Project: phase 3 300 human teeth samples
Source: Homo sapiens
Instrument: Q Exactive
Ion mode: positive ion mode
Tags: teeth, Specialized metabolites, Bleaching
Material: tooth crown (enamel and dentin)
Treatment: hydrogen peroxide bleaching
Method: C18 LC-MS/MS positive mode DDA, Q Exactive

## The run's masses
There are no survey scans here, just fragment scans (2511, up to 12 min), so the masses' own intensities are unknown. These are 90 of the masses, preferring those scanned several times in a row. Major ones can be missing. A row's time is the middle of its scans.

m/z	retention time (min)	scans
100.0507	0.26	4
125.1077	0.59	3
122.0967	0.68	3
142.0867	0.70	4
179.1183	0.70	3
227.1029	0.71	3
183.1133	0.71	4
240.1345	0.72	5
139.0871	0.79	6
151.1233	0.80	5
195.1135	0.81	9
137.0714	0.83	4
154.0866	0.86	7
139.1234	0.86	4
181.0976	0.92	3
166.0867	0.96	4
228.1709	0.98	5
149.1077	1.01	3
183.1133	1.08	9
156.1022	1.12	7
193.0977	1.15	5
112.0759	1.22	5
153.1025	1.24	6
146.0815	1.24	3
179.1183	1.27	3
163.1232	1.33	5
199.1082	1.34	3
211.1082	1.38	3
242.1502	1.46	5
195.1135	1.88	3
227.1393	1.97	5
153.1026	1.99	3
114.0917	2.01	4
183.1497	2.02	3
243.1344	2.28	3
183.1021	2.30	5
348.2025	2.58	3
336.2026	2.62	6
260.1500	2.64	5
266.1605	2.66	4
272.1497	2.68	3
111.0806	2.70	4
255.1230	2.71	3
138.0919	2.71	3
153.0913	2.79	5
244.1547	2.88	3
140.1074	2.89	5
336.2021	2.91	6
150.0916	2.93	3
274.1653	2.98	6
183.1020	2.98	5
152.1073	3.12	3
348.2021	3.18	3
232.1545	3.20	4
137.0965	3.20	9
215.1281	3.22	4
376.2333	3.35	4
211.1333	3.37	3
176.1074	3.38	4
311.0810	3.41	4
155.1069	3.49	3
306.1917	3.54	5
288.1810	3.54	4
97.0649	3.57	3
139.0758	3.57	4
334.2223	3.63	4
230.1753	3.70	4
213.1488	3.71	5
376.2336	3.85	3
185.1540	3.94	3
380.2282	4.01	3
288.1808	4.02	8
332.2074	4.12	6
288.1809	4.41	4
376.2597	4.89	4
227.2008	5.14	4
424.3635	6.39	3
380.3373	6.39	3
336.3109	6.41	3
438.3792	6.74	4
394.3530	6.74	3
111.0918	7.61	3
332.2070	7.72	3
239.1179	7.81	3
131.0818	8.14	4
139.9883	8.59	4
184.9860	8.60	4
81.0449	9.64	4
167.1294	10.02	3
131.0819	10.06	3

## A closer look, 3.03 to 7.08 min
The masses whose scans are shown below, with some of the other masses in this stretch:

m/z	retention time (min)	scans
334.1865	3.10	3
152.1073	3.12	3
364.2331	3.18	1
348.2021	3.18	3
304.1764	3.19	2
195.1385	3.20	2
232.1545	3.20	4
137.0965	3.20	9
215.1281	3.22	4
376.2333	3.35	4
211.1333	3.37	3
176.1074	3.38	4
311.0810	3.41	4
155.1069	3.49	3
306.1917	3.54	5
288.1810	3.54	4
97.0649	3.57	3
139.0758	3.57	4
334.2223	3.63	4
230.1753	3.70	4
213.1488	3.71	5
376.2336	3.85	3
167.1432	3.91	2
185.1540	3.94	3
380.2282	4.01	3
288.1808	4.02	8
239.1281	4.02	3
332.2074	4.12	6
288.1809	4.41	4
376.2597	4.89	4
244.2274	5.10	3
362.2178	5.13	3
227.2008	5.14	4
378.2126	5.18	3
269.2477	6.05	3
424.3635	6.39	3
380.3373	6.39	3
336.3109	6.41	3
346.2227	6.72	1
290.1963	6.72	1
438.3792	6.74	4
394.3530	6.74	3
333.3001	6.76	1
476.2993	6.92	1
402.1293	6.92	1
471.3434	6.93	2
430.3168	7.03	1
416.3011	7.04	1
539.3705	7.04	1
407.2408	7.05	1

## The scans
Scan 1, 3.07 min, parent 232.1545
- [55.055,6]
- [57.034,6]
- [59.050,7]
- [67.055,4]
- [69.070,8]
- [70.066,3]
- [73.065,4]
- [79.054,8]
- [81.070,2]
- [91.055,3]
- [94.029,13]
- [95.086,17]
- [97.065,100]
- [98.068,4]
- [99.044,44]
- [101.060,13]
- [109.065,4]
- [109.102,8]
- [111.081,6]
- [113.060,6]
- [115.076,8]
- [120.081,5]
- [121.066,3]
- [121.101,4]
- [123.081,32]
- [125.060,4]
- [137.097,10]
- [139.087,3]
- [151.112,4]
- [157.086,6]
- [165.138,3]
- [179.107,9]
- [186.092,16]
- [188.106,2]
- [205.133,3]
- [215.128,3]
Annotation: The ion is C11H22NO4+. Confidence 1.00.
Peak assignments: 179.107 C11H15O2+ loss of 2 H2O + NH3 | 157.086 C8H13O3+ loss of C3H9NO | 151.112 C10H15O+ | 137.097 C9H13O+ | 125.060 C7H9O2+ | 115.076 C6H11O2+ loss of C5H11NO2 | 113.060 C6H9O2+ loss of C5H13NO2 | 111.081 C7H11O+ loss of C4H11NO3 | 109.102 C8H13+ loss of C3H9NO4 | 101.060 C5H9O2+ loss of C6H13NO2 | 99.044 C5H7O2+ loss of C6H15NO2 | 97.065 C6H9O+ loss of C5H13NO3 | 95.086 C7H11+ loss of C4H11NO4 | 79.054 C6H7+ | 69.070 C5H9+ loss of C6H13NO4 | 59.050 C3H7O+ loss of C8H15NO3 | 57.034 C3H5O+ loss of C8H17NO3 | 55.055 C4H7+ loss of C7H15NO4

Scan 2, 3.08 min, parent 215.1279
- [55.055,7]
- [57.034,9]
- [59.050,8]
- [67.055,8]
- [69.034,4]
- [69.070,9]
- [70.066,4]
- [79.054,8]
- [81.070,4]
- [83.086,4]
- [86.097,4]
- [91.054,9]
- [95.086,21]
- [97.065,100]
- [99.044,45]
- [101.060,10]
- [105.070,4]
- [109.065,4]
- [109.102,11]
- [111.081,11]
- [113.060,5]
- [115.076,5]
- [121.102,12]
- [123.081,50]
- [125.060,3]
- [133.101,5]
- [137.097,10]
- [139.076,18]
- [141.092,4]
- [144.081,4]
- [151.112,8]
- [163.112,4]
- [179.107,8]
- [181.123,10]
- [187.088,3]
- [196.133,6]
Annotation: The ion is C11H19O4+. Confidence 0.96.
Peak assignments: 179.107 C11H15O2+ loss of 2 H2O | 151.112 C10H15O+ loss of CH2O2 + H2O | 139.076 C8H11O2+ loss of C3H8O2 | 137.097 C9H13O+ loss of C2H6O3 | 133.101 C10H13+ | 121.102 C9H13+ loss of C2H6O4 | 115.076 C6H11O2+ loss of C5H8O2 | 113.060 C6H9O2+ loss of C5H10O2 | 111.081 C7H11O+ loss of C4H8O3 | 109.102 C8H13+ loss of C3H6O4 | 109.065 C7H9O+ loss of C4H10O3 | 101.060 C5H9O2+ loss of C6H10O2 | 99.044 C5H7O2+ loss of C6H12O2 | 97.065 C6H9O+ loss of C5H10O3 | 95.086 C7H11+ loss of C4H8O4 | 91.054 C7H7+ | 81.070 C6H9+ loss of C5H10O4 | 79.054 C6H7+ loss of C5H12O4 | 69.070 C5H9+ loss of C6H10O4 | 67.055 C5H7+ loss of C6H12O4 | 59.050 C3H7O+ loss of C8H12O3 | 57.034 C3H5O+ loss of C8H14O3 | 55.055 C4H7+ loss of C7H12O4

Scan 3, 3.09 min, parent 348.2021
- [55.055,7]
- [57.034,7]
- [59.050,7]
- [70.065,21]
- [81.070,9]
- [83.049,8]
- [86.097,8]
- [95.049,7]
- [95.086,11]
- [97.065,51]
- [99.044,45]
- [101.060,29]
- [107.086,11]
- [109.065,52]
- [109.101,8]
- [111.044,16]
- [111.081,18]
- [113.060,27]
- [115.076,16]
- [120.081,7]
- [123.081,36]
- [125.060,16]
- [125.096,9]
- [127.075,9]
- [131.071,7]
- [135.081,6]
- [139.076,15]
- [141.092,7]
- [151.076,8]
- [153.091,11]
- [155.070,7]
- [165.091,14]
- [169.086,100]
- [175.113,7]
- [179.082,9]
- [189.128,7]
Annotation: The ion is C16H30NO7+. Confidence 0.98.
Peak assignments: 189.128 C13H17O+ | 175.113 C12H15O+ | 169.086 C9H13O3+ loss of C7H17NO4 | 165.091 C10H13O2+ | 155.070 C8H11O3+ loss of C8H19NO4 | 153.091 C9H13O2+ loss of C7H17NO5 | 151.076 C9H11O2+ | 141.092 C8H13O2+ | 139.076 C8H11O2+ | 135.081 C9H11O+ | 131.071 C6H11O3+ | 127.075 C7H11O2+ | 125.096 C8H13O+ | 125.060 C7H9O2+ | 115.076 C6H11O2+ | 113.060 C6H9O2+ | 111.081 C7H11O+ | 111.044 C6H7O2+ | 109.101 C8H13+ | 109.065 C7H9O+ | 107.086 C8H11+ | 101.060 C5H9O2+ | 99.044 C5H7O2+ | 97.065 C6H9O+ | 95.086 C7H11+ | 95.049 C6H7O+ | 83.049 C5H7O+ | 81.070 C6H9+ | 59.050 C3H7O+ | 57.034 C3H5O+ | 55.055 C4H7+

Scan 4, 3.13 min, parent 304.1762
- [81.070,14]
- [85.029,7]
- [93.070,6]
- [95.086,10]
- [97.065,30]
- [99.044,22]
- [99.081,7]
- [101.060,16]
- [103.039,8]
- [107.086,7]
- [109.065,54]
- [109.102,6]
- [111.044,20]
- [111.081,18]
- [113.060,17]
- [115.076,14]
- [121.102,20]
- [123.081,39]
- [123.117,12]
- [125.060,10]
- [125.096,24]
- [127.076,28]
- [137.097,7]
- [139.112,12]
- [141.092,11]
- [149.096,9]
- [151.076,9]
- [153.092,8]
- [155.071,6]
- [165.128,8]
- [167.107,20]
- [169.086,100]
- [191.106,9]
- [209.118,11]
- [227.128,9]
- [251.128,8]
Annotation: Likely formula C14H22O6 ([M+NH4]+, ion C14H26NO6+). Confidence 0.99.
Peak assignments: 251.128 C14H19O4+ loss of 2 H2O + NH3 | 227.128 C12H19O4+ loss of C2H7NO2 | 209.118 C12H17O3+ | 191.106 C12H15O2+ | 169.086 C9H13O3+ loss of C5H13NO3 | 167.107 C10H15O2+ loss of C4H11NO4 | 165.128 C11H17O+ loss of C3H9NO5 | 155.071 C8H11O3+ loss of C6H15NO3 | 153.092 C9H13O2+ loss of C5H13NO4 | 151.076 C9H11O2+ | 149.096 C10H13O+ | 141.092 C8H13O2+ loss of C6H13NO4 | 139.112 C9H15O+ loss of C5H11NO5 | 137.097 C9H13O+ loss of C5H13NO5 | 127.076 C7H11O2+ loss of C7H15NO4 | 125.096 C8H13O+ loss of C6H13NO5 | 125.060 C7H9O2+ loss of C7H17NO4 | 123.117 C9H15+ loss of C5H11NO6 | 121.102 C9H13+ loss of C5H13NO6 | 115.076 C6H11O2+ loss of C8H15NO4 | 113.060 C6H9O2+ loss of C8H17NO4 | 111.081 C7H11O+ loss of C7H15NO5 | 111.044 C6H7O2+ loss of C8H19NO4 | 109.102 C8H13+ loss of C6H13NO6 | 109.065 C7H9O+ loss of C7H17NO5 | 107.086 C8H11+ loss of C6H15NO6 | 103.039 C4H7O3+ | 101.060 C5H9O2+ | 99.081 C6H11O+ | 99.044 C5H7O2+ | 97.065 C6H9O+ | 95.086 C7H11+ | 93.070 C7H9+ | 85.029 C4H5O2+ | 81.070 C6H9+

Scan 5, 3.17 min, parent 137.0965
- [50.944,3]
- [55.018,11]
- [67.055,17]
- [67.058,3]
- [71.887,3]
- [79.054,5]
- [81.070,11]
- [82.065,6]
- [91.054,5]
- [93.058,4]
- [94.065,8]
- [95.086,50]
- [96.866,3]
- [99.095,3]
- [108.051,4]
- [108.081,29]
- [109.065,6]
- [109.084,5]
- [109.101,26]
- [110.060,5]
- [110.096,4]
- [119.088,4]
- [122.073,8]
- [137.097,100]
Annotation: The ion is C9H13O+. Confidence 1.00.
Peak assignments: 137.097 C9H13O+ (precursor) | 122.073 C8H10O+• | 109.101 C8H13+ loss of CO | 109.065 C7H9O+ loss of C2H4 | 95.086 C7H11+ loss of C2H2O | 91.054 C7H7+ loss of C2H6O | 81.070 C6H9+ loss of C3H4O | 79.054 C6H7+ loss of C3H6O | 67.055 C5H7+ loss of C4H6O | 55.018 C3H3O+ loss of C6H10
Chance of each structure for C9H12O [M+H]+: 4-Ethyl-2-methylphenol, CCc1ccc(O)c(C)c1, p=5% | 2-Ethyl-6-methylphenol, CCc1cccc(C)c1O, p=4% | Cc1ccc(C(C)O)cc1, p=4% | 2-Ethyl-4-methylphenol, CCc1cc(C)ccc1O, p=3% | other, p=84%

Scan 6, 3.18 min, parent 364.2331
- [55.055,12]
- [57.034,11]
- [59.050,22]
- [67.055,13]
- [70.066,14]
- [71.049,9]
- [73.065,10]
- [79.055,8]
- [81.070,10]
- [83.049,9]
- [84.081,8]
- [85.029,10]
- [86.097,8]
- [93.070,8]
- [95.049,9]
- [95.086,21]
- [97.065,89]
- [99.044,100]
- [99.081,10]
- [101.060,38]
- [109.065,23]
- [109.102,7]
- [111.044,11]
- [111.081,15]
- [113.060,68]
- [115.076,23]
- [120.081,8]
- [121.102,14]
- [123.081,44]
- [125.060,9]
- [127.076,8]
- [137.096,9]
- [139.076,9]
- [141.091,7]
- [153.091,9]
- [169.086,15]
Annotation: Likely formula C17H30O7 ([M+NH4]+, ion C17H34NO7+). Confidence 0.97.
Peak assignments: 169.086 C9H13O3+ | 153.091 C9H13O2+ | 141.091 C8H13O2+ | 139.076 C8H11O2+ | 137.096 C9H13O+ | 127.076 C7H11O2+ | 125.060 C7H9O2+ | 121.102 C9H13+ | 115.076 C6H11O2+ | 113.060 C6H9O2+ | 111.081 C7H11O+ | 111.044 C6H7O2+ | 109.102 C8H13+ | 109.065 C7H9O+ | 101.060 C5H9O2+ | 99.081 C6H11O+ | 99.044 C5H7O2+ | 97.065 C6H9O+ | 95.086 C7H11+ | 95.049 C6H7O+ | 93.070 C7H9+ | 85.029 C4H5O2+ | 83.049 C5H7O+ | 81.070 C6H9+ | 79.055 C6H7+ | 73.065 C4H9O+ | 71.049 C4H7O+ | 67.055 C5H7+ | 59.050 C3H7O+ | 57.034 C3H5O+ | 55.055 C4H7+

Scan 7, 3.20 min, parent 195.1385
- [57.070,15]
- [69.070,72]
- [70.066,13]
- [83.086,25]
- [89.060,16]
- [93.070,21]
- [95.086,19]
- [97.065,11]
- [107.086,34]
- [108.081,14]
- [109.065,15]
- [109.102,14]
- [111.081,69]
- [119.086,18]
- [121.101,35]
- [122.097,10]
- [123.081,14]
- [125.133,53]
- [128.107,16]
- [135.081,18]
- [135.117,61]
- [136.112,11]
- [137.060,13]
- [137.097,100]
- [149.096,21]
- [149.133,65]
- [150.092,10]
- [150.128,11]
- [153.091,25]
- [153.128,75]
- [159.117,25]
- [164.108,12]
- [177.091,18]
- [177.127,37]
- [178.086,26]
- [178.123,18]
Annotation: Precursor ion composition C12H19O2+; no structure assigned.
Peak assignments: 177.127 C12H17O+ loss of H2O | 159.117 C12H15+ loss of 2 H2O | 153.128 C10H17O+ loss of C2H2O | 153.091 C9H13O2+ loss of C3H6 | 149.133 C11H17+ loss of CH2O2 | 149.096 C10H13O+ loss of C2H6O | 137.097 C9H13O+ loss of C3H6O | 137.060 C8H9O2+ loss of C4H10 | 135.117 C10H15+ loss of C2H4O2 | 135.081 C9H11O+ loss of C3H8O | 125.133 C9H17+ loss of C3H2O2 | 121.101 C9H13+ loss of C3H6O2 | 119.086 C9H11+ loss of C3H8O2 | 111.081 C7H11O+ loss of C5H8O | 109.102 C8H13+ loss of C4H6O2 | 109.065 C7H9O+ loss of C5H10O | 107.086 C8H11+ loss of C4H8O2 | 97.065 C6H9O+ loss of C6H10O | 95.086 C7H11+ loss of C5H8O2 | 93.070 C7H9+ loss of C5H10O2 | 83.086 C6H11+ loss of C6H8O2 | 69.070 C5H9+ loss of C7H10O2 | 57.070 C4H9+ loss of C8H10O2

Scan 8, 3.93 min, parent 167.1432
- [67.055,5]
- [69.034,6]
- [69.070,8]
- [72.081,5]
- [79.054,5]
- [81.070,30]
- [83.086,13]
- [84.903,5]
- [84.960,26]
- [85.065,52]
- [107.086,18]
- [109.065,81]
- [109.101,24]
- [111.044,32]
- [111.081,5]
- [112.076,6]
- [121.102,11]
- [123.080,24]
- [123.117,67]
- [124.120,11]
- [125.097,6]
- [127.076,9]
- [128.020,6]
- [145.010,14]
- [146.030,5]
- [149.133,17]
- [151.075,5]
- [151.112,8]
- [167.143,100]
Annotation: The ion is C11H19O+. Confidence 1.00.
Peak assignments: 167.143 C11H19O+ (precursor) | 151.112 C10H15O+ loss of CH4 | 149.133 C11H17+ loss of H2O | 125.097 C8H13O+ loss of C3H6 | 123.117 C9H15+ loss of C2H4O | 121.102 C9H13+ loss of C2H6O | 111.081 C7H11O+ loss of C4H8 | 109.101 C8H13+ loss of C3H6O | 109.065 C7H9O+ loss of C4H10 | 107.086 C8H11+ loss of C3H8O | 85.065 C5H9O+ loss of C6H10 | 83.086 C6H11+ loss of C5H8O | 81.070 C6H9+ loss of C5H10O | 79.054 C6H7+ loss of C5H12O | 69.070 C5H9+ loss of C6H10O | 69.034 C4H5O+ loss of C7H14 | 67.055 C5H7+ loss of C6H12O

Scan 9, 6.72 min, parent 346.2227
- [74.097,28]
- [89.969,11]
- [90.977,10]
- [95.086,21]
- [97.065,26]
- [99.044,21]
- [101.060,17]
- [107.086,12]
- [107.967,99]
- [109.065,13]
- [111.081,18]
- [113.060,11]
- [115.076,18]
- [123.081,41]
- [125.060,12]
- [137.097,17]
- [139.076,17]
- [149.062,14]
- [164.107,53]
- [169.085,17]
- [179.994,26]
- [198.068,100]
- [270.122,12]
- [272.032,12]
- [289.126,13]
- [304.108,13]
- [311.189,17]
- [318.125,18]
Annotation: Tentative composition C17H32NO6+. This scan alone may not settle the call.

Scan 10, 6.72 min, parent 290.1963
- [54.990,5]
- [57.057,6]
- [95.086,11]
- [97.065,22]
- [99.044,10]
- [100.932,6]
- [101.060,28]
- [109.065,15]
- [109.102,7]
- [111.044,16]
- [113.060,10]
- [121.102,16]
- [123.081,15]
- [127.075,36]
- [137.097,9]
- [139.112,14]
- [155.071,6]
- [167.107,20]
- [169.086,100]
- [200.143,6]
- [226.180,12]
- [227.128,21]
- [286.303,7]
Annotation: Likely formula C14H24O5 ([M+NH4]+, ion C14H28NO5+). Confidence 0.90.
Peak assignments: 227.128 C12H19O4+ | 226.180 C13H24NO2+ loss of CH2O2 + H2O | 155.071 C8H11O3+ | 139.112 C9H15O+ loss of C5H13NO4 | 137.097 C9H13O+ | 127.075 C7H11O2+ loss of C7H17NO3 | 121.102 C9H13+ | 113.060 C6H9O2+ loss of C8H19NO3 | 111.044 C6H7O2+ | 109.102 C8H13+ loss of C6H15NO5 | 109.065 C7H9O+ | 101.060 C5H9O2+ loss of C9H19NO3 | 99.044 C5H7O2+ loss of C9H21NO3 | 97.065 C6H9O+ loss of C8H19NO4 | 95.086 C7H11+ loss of C7H17NO5

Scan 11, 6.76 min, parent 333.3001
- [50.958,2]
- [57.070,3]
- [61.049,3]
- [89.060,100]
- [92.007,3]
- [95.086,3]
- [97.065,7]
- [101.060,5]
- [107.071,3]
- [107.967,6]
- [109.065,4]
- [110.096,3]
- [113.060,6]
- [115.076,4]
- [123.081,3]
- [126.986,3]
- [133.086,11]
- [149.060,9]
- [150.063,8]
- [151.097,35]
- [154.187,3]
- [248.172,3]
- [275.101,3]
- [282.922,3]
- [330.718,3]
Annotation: Tentatively 2-[2-(2-tridecoxyethoxy)ethoxy]ethanol, CCCCCCCCCCCCCOCCOCCOCCO or a related isomer (C19H40O4, [M+H]+). Confidence 0.66.
Peak assignments: 151.097 C6H15O4+ loss of C13H26 | 113.060 C6H9O2+ | 109.065 C7H9O+ | 101.060 C5H9O2+ | 97.065 C6H9O+

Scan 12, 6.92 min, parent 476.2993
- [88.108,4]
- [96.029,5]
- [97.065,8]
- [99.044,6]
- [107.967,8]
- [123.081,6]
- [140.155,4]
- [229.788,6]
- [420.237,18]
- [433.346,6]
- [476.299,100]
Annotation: Tentative composition C25H43NNaO6+. This scan alone may not settle the call. Confidence 0.85.
Peak assignments: 476.299 C25H43NNaO6+ (precursor) | 420.237 C21H35NNaO6+ loss of C4H8 | 99.044 C5H7O2+ | 97.065 C6H9O+ | 96.029 CH6NO4+

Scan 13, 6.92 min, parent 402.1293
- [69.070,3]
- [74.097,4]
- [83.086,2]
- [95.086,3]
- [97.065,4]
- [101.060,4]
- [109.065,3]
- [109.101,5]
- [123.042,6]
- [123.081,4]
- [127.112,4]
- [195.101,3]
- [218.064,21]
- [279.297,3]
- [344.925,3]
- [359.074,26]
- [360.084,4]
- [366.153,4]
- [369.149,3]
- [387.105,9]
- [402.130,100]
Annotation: Losses from the precursor: HCl to 366.153, C3H6 to 360.084. Fragments with one fitting formula: 127.112 C8H15O+, 109.101 C8H13+, 101.060 C5H9O2+, 97.065 C6H9O+, 95.086 C7H11+, 83.086 C6H11+, 74.097 C4H12N+, 69.070 C5H9+.

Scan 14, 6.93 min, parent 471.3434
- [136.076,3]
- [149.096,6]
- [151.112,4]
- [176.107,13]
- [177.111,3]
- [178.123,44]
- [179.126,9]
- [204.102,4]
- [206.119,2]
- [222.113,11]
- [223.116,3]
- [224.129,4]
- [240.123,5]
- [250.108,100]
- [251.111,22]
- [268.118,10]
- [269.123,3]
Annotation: Tentative composition C25H47N2O6+. Another ion of the same compound would help confirm this. Confidence 0.70.
Peak assignments: 250.108 C13H16NO4+ | 240.123 C12H18NO4+ | 224.129 C12H18NO3+ | 222.113 C12H16NO3+ | 204.102 C12H14NO2+ | 178.123 C11H16NO+ | 176.107 C11H14NO+ | 149.096 C10H13O+

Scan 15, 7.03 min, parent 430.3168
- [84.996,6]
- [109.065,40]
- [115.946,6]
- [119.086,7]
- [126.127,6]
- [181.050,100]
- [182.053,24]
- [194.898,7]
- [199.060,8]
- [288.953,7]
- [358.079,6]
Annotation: Fragments with one fitting formula: 119.086 C9H11+, 109.065 C7H9O+.

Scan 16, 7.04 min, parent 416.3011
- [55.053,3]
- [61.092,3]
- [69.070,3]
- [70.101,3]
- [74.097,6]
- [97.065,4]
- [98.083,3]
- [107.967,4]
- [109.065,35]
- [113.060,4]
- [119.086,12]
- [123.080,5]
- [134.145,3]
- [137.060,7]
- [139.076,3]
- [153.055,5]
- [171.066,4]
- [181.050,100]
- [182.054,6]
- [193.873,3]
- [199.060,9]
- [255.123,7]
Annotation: Fragments with one fitting formula: 153.055 C8H9O3+, 119.086 C9H11+, 109.065 C7H9O+, 74.097 C4H12N+.

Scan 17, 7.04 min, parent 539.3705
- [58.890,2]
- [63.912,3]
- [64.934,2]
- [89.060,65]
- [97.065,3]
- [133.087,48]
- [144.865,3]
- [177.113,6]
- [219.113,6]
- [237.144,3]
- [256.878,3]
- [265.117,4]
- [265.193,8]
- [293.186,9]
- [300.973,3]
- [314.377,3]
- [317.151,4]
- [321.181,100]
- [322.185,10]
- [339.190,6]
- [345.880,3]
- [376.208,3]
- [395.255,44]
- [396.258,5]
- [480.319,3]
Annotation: Tentative formulas, best first: C29H51N2O7+ 0.16. Fragments with one fitting formula: 133.087 C6H13O3+, 89.060 C4H9O2+. Often a marker: 133.087 (polyethylene glycol unit), 89.060 (polyethylene glycol unit); isomers are possible.

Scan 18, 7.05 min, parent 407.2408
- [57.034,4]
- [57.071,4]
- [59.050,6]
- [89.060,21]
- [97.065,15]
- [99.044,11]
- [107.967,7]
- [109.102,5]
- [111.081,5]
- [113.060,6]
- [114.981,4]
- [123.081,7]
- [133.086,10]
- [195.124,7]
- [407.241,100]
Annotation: Tentative composition C21H36NaO6+. This scan alone may not settle the call. Confidence 0.71.
Peak assignments: 407.241 C21H36NaO6+ (precursor) | 195.124 C8H19O5+ | 113.060 C6H9O2+ | 111.081 C7H11O+ | 109.102 C8H13+ | 99.044 C5H7O2+ | 97.065 C6H9O+ | 59.050 C3H7O+ | 57.071 C4H9+ | 57.034 C3H5O+
Chance of each structure for C21H36O6 [M+Na]+: trimethyl 1,3,5-tripropylcyclohexane-1,3,5-tricarboxylate, CCCC1(C(=O)OC)CC(CCC)(C(=O)OC)CC(CCC)(C(=O)OC)C1, p=17% | tributyl cyclohexane-1,2,4-tricarboxylate, CCCCOC(=O)C1CCC(C(=O)OCCCC)C(C(=O)OCCCC)C1, p=3% | other, p=80%

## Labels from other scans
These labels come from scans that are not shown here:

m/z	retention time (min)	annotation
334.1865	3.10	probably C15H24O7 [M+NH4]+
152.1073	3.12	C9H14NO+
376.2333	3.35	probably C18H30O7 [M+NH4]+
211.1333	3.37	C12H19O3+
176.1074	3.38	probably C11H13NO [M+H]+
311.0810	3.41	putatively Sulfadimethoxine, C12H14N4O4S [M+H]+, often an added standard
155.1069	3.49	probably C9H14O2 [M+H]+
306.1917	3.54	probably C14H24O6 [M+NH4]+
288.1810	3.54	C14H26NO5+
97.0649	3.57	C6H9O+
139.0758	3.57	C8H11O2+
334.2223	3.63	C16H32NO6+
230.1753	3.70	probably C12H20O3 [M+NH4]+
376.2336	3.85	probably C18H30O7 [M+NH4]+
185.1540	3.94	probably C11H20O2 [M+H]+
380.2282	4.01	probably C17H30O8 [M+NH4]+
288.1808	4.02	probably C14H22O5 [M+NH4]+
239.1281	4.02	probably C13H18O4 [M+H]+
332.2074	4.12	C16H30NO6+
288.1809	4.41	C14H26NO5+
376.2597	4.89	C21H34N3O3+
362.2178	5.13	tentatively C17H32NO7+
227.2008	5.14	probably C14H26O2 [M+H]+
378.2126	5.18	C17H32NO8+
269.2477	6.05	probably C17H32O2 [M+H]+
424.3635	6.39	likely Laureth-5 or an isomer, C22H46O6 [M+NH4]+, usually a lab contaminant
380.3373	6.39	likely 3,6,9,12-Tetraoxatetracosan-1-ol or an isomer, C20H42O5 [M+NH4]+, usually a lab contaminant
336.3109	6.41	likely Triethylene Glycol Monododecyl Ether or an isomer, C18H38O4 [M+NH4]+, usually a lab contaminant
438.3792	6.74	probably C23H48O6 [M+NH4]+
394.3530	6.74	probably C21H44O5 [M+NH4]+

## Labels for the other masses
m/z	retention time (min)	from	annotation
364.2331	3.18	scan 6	probably C17H30O7 [M+NH4]+
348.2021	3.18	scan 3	C16H30NO7+
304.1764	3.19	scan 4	probably C14H22O6 [M+NH4]+
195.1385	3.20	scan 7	C12H19O2+
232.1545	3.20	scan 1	C11H22NO4+
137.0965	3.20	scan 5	C9H13O+
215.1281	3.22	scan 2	C11H19O4+
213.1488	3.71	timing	probably [M+H]+ of the molecule that gives 230.1753 (C12H20O3)
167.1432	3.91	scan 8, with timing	probably [M+H-H2O]+ of the molecule that gives 185.1540 (C11H20O2)
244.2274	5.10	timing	probably [M+NH4]+ of the molecule that gives 227.2008 (C14H26O2)
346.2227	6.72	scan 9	tentatively C17H32NO6+
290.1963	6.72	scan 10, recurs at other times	probably C14H24O5 [M+NH4]+ (perhaps background, or a peak's tail)
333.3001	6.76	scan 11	tentatively 2-[2-(2-tridecoxyethoxy)ethoxy]ethanol or an isomer, C19H40O4 [M+H]+, usually a lab contaminant
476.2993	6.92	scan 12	tentatively C25H43NNaO6+
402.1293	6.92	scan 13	unlabelled
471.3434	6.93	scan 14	tentatively C25H47N2O6+
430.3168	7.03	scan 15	unlabelled
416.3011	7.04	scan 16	unlabelled
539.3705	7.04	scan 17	unlabelled
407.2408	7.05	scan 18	tentatively C21H36NaO6+

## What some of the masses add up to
- At 3.70 min, 2 masses probably come from one molecule, C12H20O3: 230.1753 [M+NH4]+ and 213.1488 [M+H]+.
- At 3.94 min, 2 masses probably come from one molecule, C11H20O2: 185.1540 [M+H]+ and 167.1432 [M+H-H2O]+.
- At 5.14 min, 2 masses probably come from one molecule, C14H26O2: 227.2008 [M+H]+ and 244.2274 [M+NH4]+.